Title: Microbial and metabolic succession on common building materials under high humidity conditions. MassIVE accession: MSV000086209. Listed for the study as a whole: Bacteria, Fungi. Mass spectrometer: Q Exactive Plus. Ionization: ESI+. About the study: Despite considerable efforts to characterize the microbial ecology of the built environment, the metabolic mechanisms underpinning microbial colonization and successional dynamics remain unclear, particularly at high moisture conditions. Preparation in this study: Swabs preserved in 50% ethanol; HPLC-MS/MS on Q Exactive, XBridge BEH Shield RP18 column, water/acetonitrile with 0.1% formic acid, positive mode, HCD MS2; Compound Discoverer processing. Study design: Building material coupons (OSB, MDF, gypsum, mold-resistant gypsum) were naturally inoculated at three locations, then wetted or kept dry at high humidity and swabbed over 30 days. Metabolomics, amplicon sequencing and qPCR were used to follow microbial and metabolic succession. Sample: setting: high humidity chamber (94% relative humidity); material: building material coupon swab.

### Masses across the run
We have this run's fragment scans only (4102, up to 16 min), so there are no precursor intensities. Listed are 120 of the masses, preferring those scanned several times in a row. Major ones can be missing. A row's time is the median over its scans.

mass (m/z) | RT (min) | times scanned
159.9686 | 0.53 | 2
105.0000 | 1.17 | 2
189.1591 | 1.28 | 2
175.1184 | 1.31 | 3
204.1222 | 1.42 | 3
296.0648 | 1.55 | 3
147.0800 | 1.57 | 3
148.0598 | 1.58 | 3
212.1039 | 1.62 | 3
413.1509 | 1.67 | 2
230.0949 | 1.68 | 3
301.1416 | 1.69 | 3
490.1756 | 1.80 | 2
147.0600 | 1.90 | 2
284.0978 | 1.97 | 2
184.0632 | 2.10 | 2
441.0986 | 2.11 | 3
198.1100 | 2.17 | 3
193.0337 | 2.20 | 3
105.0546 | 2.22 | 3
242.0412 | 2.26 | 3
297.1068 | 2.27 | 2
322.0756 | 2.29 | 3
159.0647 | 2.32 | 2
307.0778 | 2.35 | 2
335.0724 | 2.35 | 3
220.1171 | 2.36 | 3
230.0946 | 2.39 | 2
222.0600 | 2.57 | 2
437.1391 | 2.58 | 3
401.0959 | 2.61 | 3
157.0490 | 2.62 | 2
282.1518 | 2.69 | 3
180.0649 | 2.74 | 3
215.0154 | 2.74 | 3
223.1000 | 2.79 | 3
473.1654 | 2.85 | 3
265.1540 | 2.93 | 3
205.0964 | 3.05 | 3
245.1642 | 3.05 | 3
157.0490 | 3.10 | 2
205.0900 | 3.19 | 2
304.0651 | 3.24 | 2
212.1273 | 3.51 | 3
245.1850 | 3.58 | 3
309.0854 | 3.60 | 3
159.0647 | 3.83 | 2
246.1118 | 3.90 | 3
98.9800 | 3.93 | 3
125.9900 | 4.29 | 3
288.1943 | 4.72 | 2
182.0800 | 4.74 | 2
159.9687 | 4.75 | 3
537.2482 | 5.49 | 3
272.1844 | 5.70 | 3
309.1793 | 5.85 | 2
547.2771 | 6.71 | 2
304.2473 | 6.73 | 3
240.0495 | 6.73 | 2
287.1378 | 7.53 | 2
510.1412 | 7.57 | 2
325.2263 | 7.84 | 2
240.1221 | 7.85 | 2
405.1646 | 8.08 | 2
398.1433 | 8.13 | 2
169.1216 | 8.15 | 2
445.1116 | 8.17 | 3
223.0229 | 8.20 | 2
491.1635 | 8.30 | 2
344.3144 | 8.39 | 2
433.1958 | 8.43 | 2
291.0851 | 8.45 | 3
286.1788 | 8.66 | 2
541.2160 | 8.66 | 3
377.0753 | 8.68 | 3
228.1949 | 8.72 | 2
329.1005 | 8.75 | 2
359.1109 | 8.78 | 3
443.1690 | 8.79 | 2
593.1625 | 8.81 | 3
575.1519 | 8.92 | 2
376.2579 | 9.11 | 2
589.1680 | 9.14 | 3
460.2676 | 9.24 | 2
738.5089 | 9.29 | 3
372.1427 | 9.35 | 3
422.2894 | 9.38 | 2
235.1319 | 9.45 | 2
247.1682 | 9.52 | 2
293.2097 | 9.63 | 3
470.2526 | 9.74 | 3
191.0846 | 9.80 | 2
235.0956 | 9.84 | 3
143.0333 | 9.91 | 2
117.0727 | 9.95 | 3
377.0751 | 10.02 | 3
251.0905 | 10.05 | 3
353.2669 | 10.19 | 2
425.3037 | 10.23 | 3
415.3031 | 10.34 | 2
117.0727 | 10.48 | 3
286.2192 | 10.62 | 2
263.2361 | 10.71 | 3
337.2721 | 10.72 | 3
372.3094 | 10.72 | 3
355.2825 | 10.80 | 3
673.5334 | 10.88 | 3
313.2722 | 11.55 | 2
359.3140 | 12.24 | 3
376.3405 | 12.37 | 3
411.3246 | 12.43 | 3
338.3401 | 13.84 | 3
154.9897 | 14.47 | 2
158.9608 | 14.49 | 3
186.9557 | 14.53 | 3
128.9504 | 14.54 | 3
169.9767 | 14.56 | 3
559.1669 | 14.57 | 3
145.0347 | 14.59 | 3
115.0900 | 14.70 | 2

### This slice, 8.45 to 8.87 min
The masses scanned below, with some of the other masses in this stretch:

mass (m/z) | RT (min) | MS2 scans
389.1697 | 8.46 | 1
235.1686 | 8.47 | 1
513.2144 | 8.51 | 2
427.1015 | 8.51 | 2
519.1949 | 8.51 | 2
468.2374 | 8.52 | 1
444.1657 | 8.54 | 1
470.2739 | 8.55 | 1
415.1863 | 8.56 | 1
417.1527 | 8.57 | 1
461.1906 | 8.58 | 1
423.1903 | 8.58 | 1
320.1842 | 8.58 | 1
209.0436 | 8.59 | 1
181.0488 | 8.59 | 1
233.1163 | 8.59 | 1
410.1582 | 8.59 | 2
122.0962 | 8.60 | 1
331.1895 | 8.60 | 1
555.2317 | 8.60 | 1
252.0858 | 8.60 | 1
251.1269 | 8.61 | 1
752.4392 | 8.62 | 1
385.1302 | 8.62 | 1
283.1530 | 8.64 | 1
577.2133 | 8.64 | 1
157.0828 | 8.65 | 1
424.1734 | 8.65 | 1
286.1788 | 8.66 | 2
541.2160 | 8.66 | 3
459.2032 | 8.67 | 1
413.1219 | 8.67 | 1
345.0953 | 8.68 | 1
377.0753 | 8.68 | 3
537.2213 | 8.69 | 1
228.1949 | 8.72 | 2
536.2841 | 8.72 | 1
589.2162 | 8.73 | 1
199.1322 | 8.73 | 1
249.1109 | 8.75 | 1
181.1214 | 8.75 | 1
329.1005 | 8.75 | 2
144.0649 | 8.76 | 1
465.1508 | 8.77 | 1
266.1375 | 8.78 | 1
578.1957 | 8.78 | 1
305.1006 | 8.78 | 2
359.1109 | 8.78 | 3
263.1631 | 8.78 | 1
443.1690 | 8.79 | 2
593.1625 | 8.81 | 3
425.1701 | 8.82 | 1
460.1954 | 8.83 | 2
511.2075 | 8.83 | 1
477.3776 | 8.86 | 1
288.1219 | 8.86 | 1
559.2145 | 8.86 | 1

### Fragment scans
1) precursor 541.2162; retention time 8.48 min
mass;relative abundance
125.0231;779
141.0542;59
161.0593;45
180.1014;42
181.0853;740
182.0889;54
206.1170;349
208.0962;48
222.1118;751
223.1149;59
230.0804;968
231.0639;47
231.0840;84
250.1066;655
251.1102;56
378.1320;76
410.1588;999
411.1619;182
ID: Composition C28H33N2O9+; not identified further. (p = 0.95).
Annotated peaks: m/z 125.0231 C6H5O3+; m/z 141.0542 C7H9O3+; m/z 161.0593 C10H9O2+; m/z 180.1014 C10H14NO2+; m/z 181.0853 C10H13O3+; m/z 206.1170 C12H16NO2+; m/z 208.0962 C11H14NO3+; m/z 222.1118 C12H16NO3+; m/z 230.0804 C13H12NO3+; m/z 231.0639 C13H11O4+; m/z 250.1066 C13H16NO4+; m/z 378.1320 C22H20NO5+ loss of C6H13NO4; m/z 410.1588 C23H24NO6+ loss of C5H9NO3

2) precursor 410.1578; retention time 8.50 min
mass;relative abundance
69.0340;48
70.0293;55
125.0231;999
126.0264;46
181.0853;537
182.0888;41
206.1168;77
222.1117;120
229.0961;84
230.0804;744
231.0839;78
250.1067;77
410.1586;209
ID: Best ion formula, uncertain: C23H24NO6+. (p = 0.51).
Annotated peaks: m/z 69.0340 C4H5O+; m/z 70.0293 C3H4NO+; m/z 125.0231 C6H5O3+; m/z 181.0853 C10H13O3+; m/z 206.1168 C12H16NO2+; m/z 222.1117 C12H16NO3+ loss of C11H8O3; m/z 230.0804 C13H12NO3+ loss of C10H12O3; m/z 250.1067 C13H16NO4+ loss of C10H8O2; m/z 410.1586 C23H24NO6+ (precursor)

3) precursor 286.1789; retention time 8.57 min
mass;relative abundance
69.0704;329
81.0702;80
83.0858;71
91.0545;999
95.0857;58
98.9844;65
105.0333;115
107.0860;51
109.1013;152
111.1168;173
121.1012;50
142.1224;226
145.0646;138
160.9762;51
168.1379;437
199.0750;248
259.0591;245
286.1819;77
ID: Likely formula C18H23NO2 ([M+H]+, ion C18H24NO2+). (p = 0.71).
Annotated peaks: m/z 69.0704 C5H9+; m/z 81.0702 C6H9+; m/z 83.0858 C6H11+; m/z 91.0545 C7H7+ loss of C11H17NO2; m/z 95.0857 C7H11+ loss of C11H13NO2; m/z 105.0333 C7H5O+ loss of C11H19NO; m/z 107.0860 C8H11+ loss of C10H13NO2; m/z 109.1013 C8H13+ loss of C10H11NO2; m/z 111.1168 C8H15+ loss of C10H9NO2; m/z 121.1012 C9H13+ loss of C9H11NO2; m/z 142.1224 C8H16NO+ loss of C10H8O; m/z 145.0646 C10H9O+ loss of C8H15NO; m/z 168.1379 C10H18NO+ loss of C8H6O; m/z 199.0750 C13H11O2+ loss of C5H13N; m/z 286.1819 C18H24NO2+ (precursor)

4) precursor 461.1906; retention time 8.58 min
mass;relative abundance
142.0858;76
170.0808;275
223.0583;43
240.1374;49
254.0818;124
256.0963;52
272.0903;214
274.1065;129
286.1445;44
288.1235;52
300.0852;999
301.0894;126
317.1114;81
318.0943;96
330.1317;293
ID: Best ion formula, uncertain: C24H25N6O4+. This ion alone may not settle the call. (p = 0.69).
Annotated peaks: m/z 142.0858 C7H12NO2+; m/z 170.0808 C8H12NO3+; m/z 240.1374 C16H18NO+; m/z 254.0818 C15H12NO3+; m/z 256.0963 C15H14NO3+; m/z 274.1065 C15H16NO4+ loss of C9H9N5; m/z 286.1445 C17H20NO3+ loss of C7H5N5O; m/z 300.0852 C14H12N4O4+•; m/z 330.1317 C16H18N4O4+•

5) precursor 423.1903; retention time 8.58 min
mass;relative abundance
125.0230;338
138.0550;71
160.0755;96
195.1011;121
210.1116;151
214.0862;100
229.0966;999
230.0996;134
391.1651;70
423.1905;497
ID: Likely formula C24H26N2O5 ([M+H]+, ion C24H27N2O5+). (p = 0.83).
Annotated peaks: m/z 125.0230 C6H5O3+; m/z 138.0550 C7H8NO2+; m/z 160.0755 C10H10NO+; m/z 195.1011 C11H15O3+; m/z 210.1116 C11H16NO3+; m/z 214.0862 C13H12NO2+; m/z 229.0966 C13H13N2O2+ loss of C11H14O3; m/z 391.1651 C23H23N2O4+ loss of CH4O; m/z 423.1905 C24H27N2O5+ (precursor)

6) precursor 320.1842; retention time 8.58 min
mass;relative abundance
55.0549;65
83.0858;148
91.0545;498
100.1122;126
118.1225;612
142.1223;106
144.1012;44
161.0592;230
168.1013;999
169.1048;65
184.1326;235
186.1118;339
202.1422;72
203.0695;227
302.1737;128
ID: Composition C18H26NO4+; not identified further. (p = 1.00). Class: Benzene and substituted derivatives.
Annotated peaks: m/z 55.0549 C4H7+; m/z 83.0858 C6H11+; m/z 91.0545 C7H7+; m/z 100.1122 C6H14N+; m/z 118.1225 C6H16NO+; m/z 142.1223 C8H16NO+ loss of C10H10O3; m/z 144.1012 C7H14NO2+ loss of C11H12O2; m/z 161.0592 C10H9O2+ loss of C8H17NO2; m/z 168.1013 C9H14NO2+ loss of C9H12O2; m/z 184.1326 C10H18NO2+ loss of C8H8O2; m/z 186.1118 C9H16NO3+ loss of C9H10O; m/z 203.0695 C12H11O3+ loss of C6H15NO; m/z 302.1737 C18H24NO3+ loss of H2O

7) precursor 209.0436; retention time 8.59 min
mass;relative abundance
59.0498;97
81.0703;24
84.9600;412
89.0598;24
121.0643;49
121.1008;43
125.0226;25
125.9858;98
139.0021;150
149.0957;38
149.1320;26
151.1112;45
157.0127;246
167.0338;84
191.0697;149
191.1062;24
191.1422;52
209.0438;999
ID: Neutral losses: C2H2O to 167.0338. Small ions: 89.0598 C4H9O2+, 81.0703 C6H9+, 59.0498 C3H7O+.

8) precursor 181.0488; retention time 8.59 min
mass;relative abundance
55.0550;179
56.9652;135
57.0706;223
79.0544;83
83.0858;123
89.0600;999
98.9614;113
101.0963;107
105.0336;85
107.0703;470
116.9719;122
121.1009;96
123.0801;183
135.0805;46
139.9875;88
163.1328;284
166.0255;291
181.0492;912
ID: Best ion formula, uncertain: C9H9O4+. This scan alone may not settle the call.

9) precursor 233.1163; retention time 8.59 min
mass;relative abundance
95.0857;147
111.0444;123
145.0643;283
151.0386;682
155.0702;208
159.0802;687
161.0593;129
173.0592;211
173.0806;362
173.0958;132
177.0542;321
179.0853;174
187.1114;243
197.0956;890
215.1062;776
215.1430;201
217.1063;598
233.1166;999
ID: Composition C14H17O3+; not identified further. (p = 1.00).
Annotated peaks: m/z 95.0857 C7H11+ loss of C7H6O3; m/z 111.0444 C6H7O2+ loss of C8H10O; m/z 145.0643 C10H9O+ loss of C4H8O2; m/z 151.0386 C8H7O3+ loss of C6H10; m/z 155.0702 C8H11O3+ loss of C6H6; m/z 159.0802 C11H11O+ loss of C3H6O2; m/z 161.0593 C10H9O2+ loss of C4H8O; m/z 173.0592 C11H9O2+ loss of C3H8O; m/z 173.0958 C12H13O+ loss of C2H4O2; m/z 177.0542 C10H9O3+ loss of C4H8; m/z 179.0853 C14H11+ loss of 3 H2O; m/z 187.1114 C13H15O+ loss of CH2O2; m/z 197.0956 C14H13O+ loss of 2 H2O; m/z 215.1062 C14H15O2+ loss of H2O; m/z 233.1166 C14H17O3+ (precursor)

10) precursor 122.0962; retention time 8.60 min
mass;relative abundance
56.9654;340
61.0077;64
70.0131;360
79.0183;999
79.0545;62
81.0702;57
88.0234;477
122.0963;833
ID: Composition C8H12N+; not identified further. This scan alone may not settle the call. Some main peaks are unassigned, so the spectrum may be mixed.

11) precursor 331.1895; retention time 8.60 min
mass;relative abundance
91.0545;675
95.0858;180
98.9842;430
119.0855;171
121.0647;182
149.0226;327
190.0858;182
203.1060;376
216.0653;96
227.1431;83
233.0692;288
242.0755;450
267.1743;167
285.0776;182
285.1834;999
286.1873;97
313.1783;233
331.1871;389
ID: Composition C20H27O4+; not identified further. (p = 1.00).
Annotated peaks: m/z 91.0545 C7H7+; m/z 95.0858 C7H11+; m/z 119.0855 C9H11+; m/z 121.0647 C8H9O+; m/z 149.0226 C8H5O3+ loss of C12H22O; m/z 203.1060 C13H15O2+ loss of C7H12O2; m/z 227.1431 C16H19O+ loss of C4H8O3; m/z 267.1743 C19H23O+ loss of CH2O2 + H2O; m/z 285.1834 C19H25O2+ loss of CH2O2; m/z 313.1783 C20H25O3+ loss of H2O; m/z 331.1871 C20H27O4+ (precursor)

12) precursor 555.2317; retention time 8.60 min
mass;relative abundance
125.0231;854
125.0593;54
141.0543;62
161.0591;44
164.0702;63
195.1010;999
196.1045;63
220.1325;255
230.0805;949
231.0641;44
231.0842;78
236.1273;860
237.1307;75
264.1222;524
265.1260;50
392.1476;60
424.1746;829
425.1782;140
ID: Tentative formulas, best first: C29H35N2O9+ 0.19. Small ions: 141.0543 C7H9O3+, 125.0231 C6H5O3+.

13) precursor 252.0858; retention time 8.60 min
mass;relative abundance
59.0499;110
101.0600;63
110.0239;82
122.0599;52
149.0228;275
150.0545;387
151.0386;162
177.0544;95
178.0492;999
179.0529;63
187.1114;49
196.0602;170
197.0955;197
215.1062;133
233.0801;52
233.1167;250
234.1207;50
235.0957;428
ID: Likely formula C12H13NO5 ([M+H]+, ion C12H14NO5+). (p = 0.85).
Annotated peaks: m/z 59.0499 C3H7O+ loss of C9H7NO4; m/z 101.0600 C5H9O2+ loss of C7H5NO3; m/z 110.0239 C5H4NO2+ loss of C7H10O3; m/z 122.0599 C7H8NO+ loss of C5H6O4; m/z 149.0228 C8H5O3+ loss of C4H9NO2; m/z 150.0545 C8H8NO2+ loss of C4H6O3; m/z 151.0386 C8H7O3+ loss of C4H7NO2; m/z 177.0544 C10H9O3+ loss of C2H5NO2; m/z 178.0492 C9H8NO3+ loss of C3H6O2; m/z 196.0602 C9H10NO4+ loss of C3H4O

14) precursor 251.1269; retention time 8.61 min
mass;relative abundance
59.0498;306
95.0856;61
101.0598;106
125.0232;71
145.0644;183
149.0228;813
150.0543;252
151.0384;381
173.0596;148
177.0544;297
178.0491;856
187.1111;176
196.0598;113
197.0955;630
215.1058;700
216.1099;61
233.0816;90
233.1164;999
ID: [M+H]+ of C14H18O4; a weak lead is 8-hydroxy-3-(4-hydroxypentyl)-3,4-dihydroisochromen-1-one, CC(O)CCCC1Cc2cccc(O)c2C(=O)O1 or something close to it. (p = 0.57).
Annotated peaks: m/z 59.0498 C3H7O+ loss of C11H12O3; m/z 95.0856 C7H11+ loss of C7H8O4; m/z 101.0598 C5H9O2+ loss of C9H10O2; m/z 125.0232 C6H5O3+ loss of C8H14O; m/z 145.0644 C10H9O+ loss of C4H10O3; m/z 149.0228 C8H5O3+ loss of C6H14O; m/z 151.0384 C8H7O3+ loss of C6H12O; m/z 173.0596 C11H9O2+; m/z 177.0544 C10H9O3+ loss of C4H10O; m/z 187.1111 C13H15O+ loss of CH2O2 + H2O; m/z 197.0955 C14H13O+ loss of 3 H2O; m/z 215.1058 C14H15O2+ loss of 2 H2O; m/z 233.1164 C14H17O3+ loss of H2O
Structure candidates for C14H18O4 [M+H]+, most likely first: 10% 8-hydroxy-3-(4-hydroxypentyl)-3,4-dihydroisochromen-1-one, CC(O)CCCC1Cc2cccc(O)c2C(=O)O1; 90% something else

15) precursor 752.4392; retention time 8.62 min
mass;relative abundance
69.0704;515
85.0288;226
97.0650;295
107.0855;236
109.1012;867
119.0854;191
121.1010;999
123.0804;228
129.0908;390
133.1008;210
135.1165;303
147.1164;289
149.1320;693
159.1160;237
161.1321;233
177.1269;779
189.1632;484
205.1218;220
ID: Tentative formulas, best first: C36H66NO15+ 0.55. If right, neutral C36H62O15, [M+NH4]+. Under C36H66NO15+: peaks explained: 205.1218 C13H17O2+, 189.1632 C14H21+, 177.1269 C12H17O+, 161.1321 C12H17+, 159.1160 C12H15+, 149.1320 C11H17+, 147.1164 C11H15+, 135.1165 C10H15+, 133.1008 C10H13+, 129.0908 C7H13O2+, 123.0804 C8H11O+, 121.1010 C9H13+, 119.0854 C9H11+, 109.1012 C8H13+, 107.0855 C8H11+, 97.0650 C6H9O+, 85.0288 C4H5O2+, 69.0704 C5H9+.

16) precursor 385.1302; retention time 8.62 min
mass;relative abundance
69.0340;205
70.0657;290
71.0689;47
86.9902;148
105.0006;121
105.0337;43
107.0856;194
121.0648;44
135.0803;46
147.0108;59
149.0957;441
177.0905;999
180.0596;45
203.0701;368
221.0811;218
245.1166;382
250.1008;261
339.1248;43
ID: Small ions: 107.0856 C8H11+, 70.0657 C4H8N+, 69.0340 C4H5O+. Often a marker: 70.0657 (proline immonium); isomers are possible.

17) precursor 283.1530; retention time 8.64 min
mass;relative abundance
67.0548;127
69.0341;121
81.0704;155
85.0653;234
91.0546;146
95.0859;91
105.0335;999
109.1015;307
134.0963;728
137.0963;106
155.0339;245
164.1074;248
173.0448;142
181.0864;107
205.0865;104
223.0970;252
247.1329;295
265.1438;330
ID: Likely formula C15H22O5 ([M+H]+, ion C15H23O5+). (p = 0.92).
Annotated peaks: m/z 67.0548 C5H7+; m/z 69.0341 C4H5O+; m/z 81.0704 C6H9+; m/z 85.0653 C5H9O+ loss of C10H14O4; m/z 91.0546 C7H7+ loss of C8H16O5; m/z 95.0859 C7H11+ loss of C8H12O5; m/z 105.0335 C7H5O+ loss of C8H18O4; m/z 109.1015 C8H13+ loss of C7H10O5; m/z 137.0963 C9H13O+ loss of C6H10O4; m/z 155.0339 C7H7O4+ loss of C8H16O; m/z 173.0448 C7H9O5+ loss of C8H14; m/z 181.0864 C10H13O3+ loss of C5H10O2; m/z 205.0865 C12H13O3+; m/z 223.0970 C12H15O4+ loss of C3H8O; m/z 247.1329 C15H19O3+ loss of 2 H2O; m/z 265.1438 C15H21O4+ loss of H2O

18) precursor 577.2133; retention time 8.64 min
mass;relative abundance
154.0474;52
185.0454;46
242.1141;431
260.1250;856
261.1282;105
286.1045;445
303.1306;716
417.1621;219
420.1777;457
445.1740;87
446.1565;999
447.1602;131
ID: Tentative formulas, best first: C29H34N2NaO9+ 0.11.

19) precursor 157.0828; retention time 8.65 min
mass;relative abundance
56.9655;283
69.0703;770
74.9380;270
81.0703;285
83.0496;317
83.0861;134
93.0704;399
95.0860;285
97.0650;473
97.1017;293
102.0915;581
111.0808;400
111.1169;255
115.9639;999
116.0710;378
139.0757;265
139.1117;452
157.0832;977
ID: Best ion formula, uncertain: C6H14NaO3+. This ion alone may not settle the call. Some main peaks are unassigned, so the spectrum may be mixed.

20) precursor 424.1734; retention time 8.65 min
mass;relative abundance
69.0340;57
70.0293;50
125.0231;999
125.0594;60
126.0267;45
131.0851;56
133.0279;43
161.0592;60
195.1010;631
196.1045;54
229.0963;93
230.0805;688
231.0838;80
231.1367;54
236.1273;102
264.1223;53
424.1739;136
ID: Tentative formulas, best first: C16H30N3O8S+ 0.08. Small ions: 131.0851 C10H11+, 125.0594 C7H9O2+, 125.0231 C6H5O3+, 70.0293 C3H4NO+, 69.0340 C4H5O+.

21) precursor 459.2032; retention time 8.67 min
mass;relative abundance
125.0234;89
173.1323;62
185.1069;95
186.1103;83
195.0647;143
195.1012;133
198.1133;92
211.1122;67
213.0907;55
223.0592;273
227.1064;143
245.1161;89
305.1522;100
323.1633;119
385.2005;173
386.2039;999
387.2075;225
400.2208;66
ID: Small ions: 173.1323 C13H17+, 125.0234 C6H5O3+.

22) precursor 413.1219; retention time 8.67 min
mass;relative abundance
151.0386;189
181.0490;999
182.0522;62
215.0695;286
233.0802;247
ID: Likely formula C22H20O8 ([M+H]+, ion C22H21O8+). (p = 0.98).
Annotated peaks: m/z 151.0386 C8H7O3+; m/z 181.0490 C9H9O4+; m/z 215.0695 C13H11O3+ loss of C9H10O5; m/z 233.0802 C13H13O4+ loss of C9H8O4

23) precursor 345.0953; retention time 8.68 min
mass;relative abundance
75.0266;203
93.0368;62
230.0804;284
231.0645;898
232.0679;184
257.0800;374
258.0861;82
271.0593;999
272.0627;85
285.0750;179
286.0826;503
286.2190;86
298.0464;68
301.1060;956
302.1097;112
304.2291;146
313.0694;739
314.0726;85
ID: C18H16O7, [M+H]+: Trypacidin or an isomer (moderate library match). COC(=O)C1=CC(=O)C=C(OC)C12Oc1cc(C)cc(OC)c1C2=O.
Annotated peaks: m/z 257.0800 C15H13O4+ loss of C3H4O3; m/z 271.0593 C15H11O5+ loss of C3H6O2; m/z 285.0750 C16H13O5+ loss of C2H4O2; m/z 286.0826 C16H14O5+•; m/z 301.1060 C17H17O5+ loss of CO2; m/z 313.0694 C17H13O6+ loss of CH4O

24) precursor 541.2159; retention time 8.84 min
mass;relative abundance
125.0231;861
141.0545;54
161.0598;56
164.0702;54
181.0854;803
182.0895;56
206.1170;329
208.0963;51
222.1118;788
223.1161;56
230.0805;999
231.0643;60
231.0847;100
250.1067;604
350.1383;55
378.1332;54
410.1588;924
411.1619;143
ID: Composition C28H33N2O9+; not identified further. (p = 0.95).
Annotated peaks: m/z 125.0231 C6H5O3+; m/z 141.0545 C7H9O3+; m/z 161.0598 C10H9O2+; m/z 164.0702 C9H10NO2+; m/z 181.0854 C10H13O3+; m/z 206.1170 C12H16NO2+; m/z 208.0963 C11H14NO3+; m/z 222.1118 C12H16NO3+; m/z 230.0805 C13H12NO3+; m/z 231.0643 C13H11O4+; m/z 250.1067 C13H16NO4+; m/z 350.1383 C21H20NO4+ loss of C7H13NO5; m/z 378.1332 C22H20NO5+ loss of C6H13NO4; m/z 410.1588 C23H24NO6+ loss of C5H9NO3

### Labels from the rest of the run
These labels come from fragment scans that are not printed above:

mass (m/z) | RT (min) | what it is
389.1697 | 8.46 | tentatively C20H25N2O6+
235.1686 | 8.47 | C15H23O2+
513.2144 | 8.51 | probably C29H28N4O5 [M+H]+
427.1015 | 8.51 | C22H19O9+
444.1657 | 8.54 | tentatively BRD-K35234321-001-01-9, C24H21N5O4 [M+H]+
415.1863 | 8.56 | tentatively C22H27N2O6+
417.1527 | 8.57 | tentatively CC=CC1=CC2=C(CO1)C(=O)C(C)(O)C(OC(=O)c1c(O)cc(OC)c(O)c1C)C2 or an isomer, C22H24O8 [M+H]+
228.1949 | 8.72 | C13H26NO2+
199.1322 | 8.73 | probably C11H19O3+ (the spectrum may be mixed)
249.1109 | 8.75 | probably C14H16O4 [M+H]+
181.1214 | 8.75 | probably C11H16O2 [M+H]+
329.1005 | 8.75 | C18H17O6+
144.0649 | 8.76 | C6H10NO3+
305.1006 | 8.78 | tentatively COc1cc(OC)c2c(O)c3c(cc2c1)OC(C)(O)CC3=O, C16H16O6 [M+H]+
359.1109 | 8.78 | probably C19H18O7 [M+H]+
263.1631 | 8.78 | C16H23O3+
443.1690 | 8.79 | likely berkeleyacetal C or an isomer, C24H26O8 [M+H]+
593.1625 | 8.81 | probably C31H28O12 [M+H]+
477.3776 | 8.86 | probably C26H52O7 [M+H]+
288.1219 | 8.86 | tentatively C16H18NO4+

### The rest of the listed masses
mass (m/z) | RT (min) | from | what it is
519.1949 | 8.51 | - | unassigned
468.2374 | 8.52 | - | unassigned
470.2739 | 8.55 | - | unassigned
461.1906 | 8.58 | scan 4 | tentatively C24H25N6O4+
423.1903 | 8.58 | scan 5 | probably C24H26N2O5 [M+H]+
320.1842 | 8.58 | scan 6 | C18H26NO4+
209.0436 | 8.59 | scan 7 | unassigned
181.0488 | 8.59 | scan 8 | tentatively C9H9O4+
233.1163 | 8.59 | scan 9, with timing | probably [M+H-H2O]+ of the molecule that gives 251.1269 (C14H18O4)
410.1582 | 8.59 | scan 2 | tentatively C23H24NO6+
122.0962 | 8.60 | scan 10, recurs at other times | probably C8H12N+ (the spectrum may be mixed) (perhaps background, or a peak's tail)
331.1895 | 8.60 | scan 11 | C20H27O4+
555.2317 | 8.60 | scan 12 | unassigned
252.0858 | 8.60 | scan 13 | probably C12H13NO5 [M+H]+
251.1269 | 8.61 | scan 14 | tentatively 8-hydroxy-3-(4-hydroxypentyl)-3,4-dihydroisochromen-1-one or an isomer, C14H18O4 [M+H]+
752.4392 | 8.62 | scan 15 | unassigned
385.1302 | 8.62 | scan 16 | unassigned
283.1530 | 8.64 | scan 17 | probably C15H22O5 [M+H]+
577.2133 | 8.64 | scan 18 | unassigned
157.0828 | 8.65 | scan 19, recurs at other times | tentatively C6H14NaO3+ (the spectrum may be mixed) (perhaps background, or a peak's tail)
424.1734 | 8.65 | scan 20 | unassigned
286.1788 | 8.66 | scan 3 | probably C18H23NO2 [M+H]+
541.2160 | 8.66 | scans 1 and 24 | C28H33N2O9+
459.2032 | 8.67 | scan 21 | unassigned
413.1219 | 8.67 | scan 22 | probably C22H20O8 [M+H]+
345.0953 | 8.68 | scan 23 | tentatively Trypacidin or an isomer, C18H16O7 [M+H]+
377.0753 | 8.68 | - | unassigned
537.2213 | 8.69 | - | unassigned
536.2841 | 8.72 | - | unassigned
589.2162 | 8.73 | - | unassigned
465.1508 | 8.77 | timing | probably [M+Na]+ of the molecule that gives 443.1690 (likely berkeleyacetal C or an isomer)
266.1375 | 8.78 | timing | probably [M+NH4]+ of the molecule that gives 249.1109 (C14H16O4)
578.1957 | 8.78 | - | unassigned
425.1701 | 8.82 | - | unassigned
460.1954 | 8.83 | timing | probably [M+NH4]+ of the molecule that gives 443.1690 (likely berkeleyacetal C or an isomer)
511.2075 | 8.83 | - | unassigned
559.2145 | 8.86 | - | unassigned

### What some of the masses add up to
- At 8.61 min, 2 masses probably come from one molecule, tentatively 8-hydroxy-3-(4-hydroxypentyl)-3,4-dihydroisochromen-1-one or an isomer (C14H18O4): 251.1269 [M+H]+ and 233.1163 [M+H-H2O]+.
- At 8.75 min, 2 masses probably come from one molecule, C14H16O4: 249.1109 [M+H]+ and 266.1375 [M+NH4]+.
- At 8.79 min, 3 masses probably come from one molecule, likely berkeleyacetal C or an isomer (C24H26O8): 443.1690 [M+H]+, 465.1508 [M+Na]+ and 460.1954 [M+NH4]+.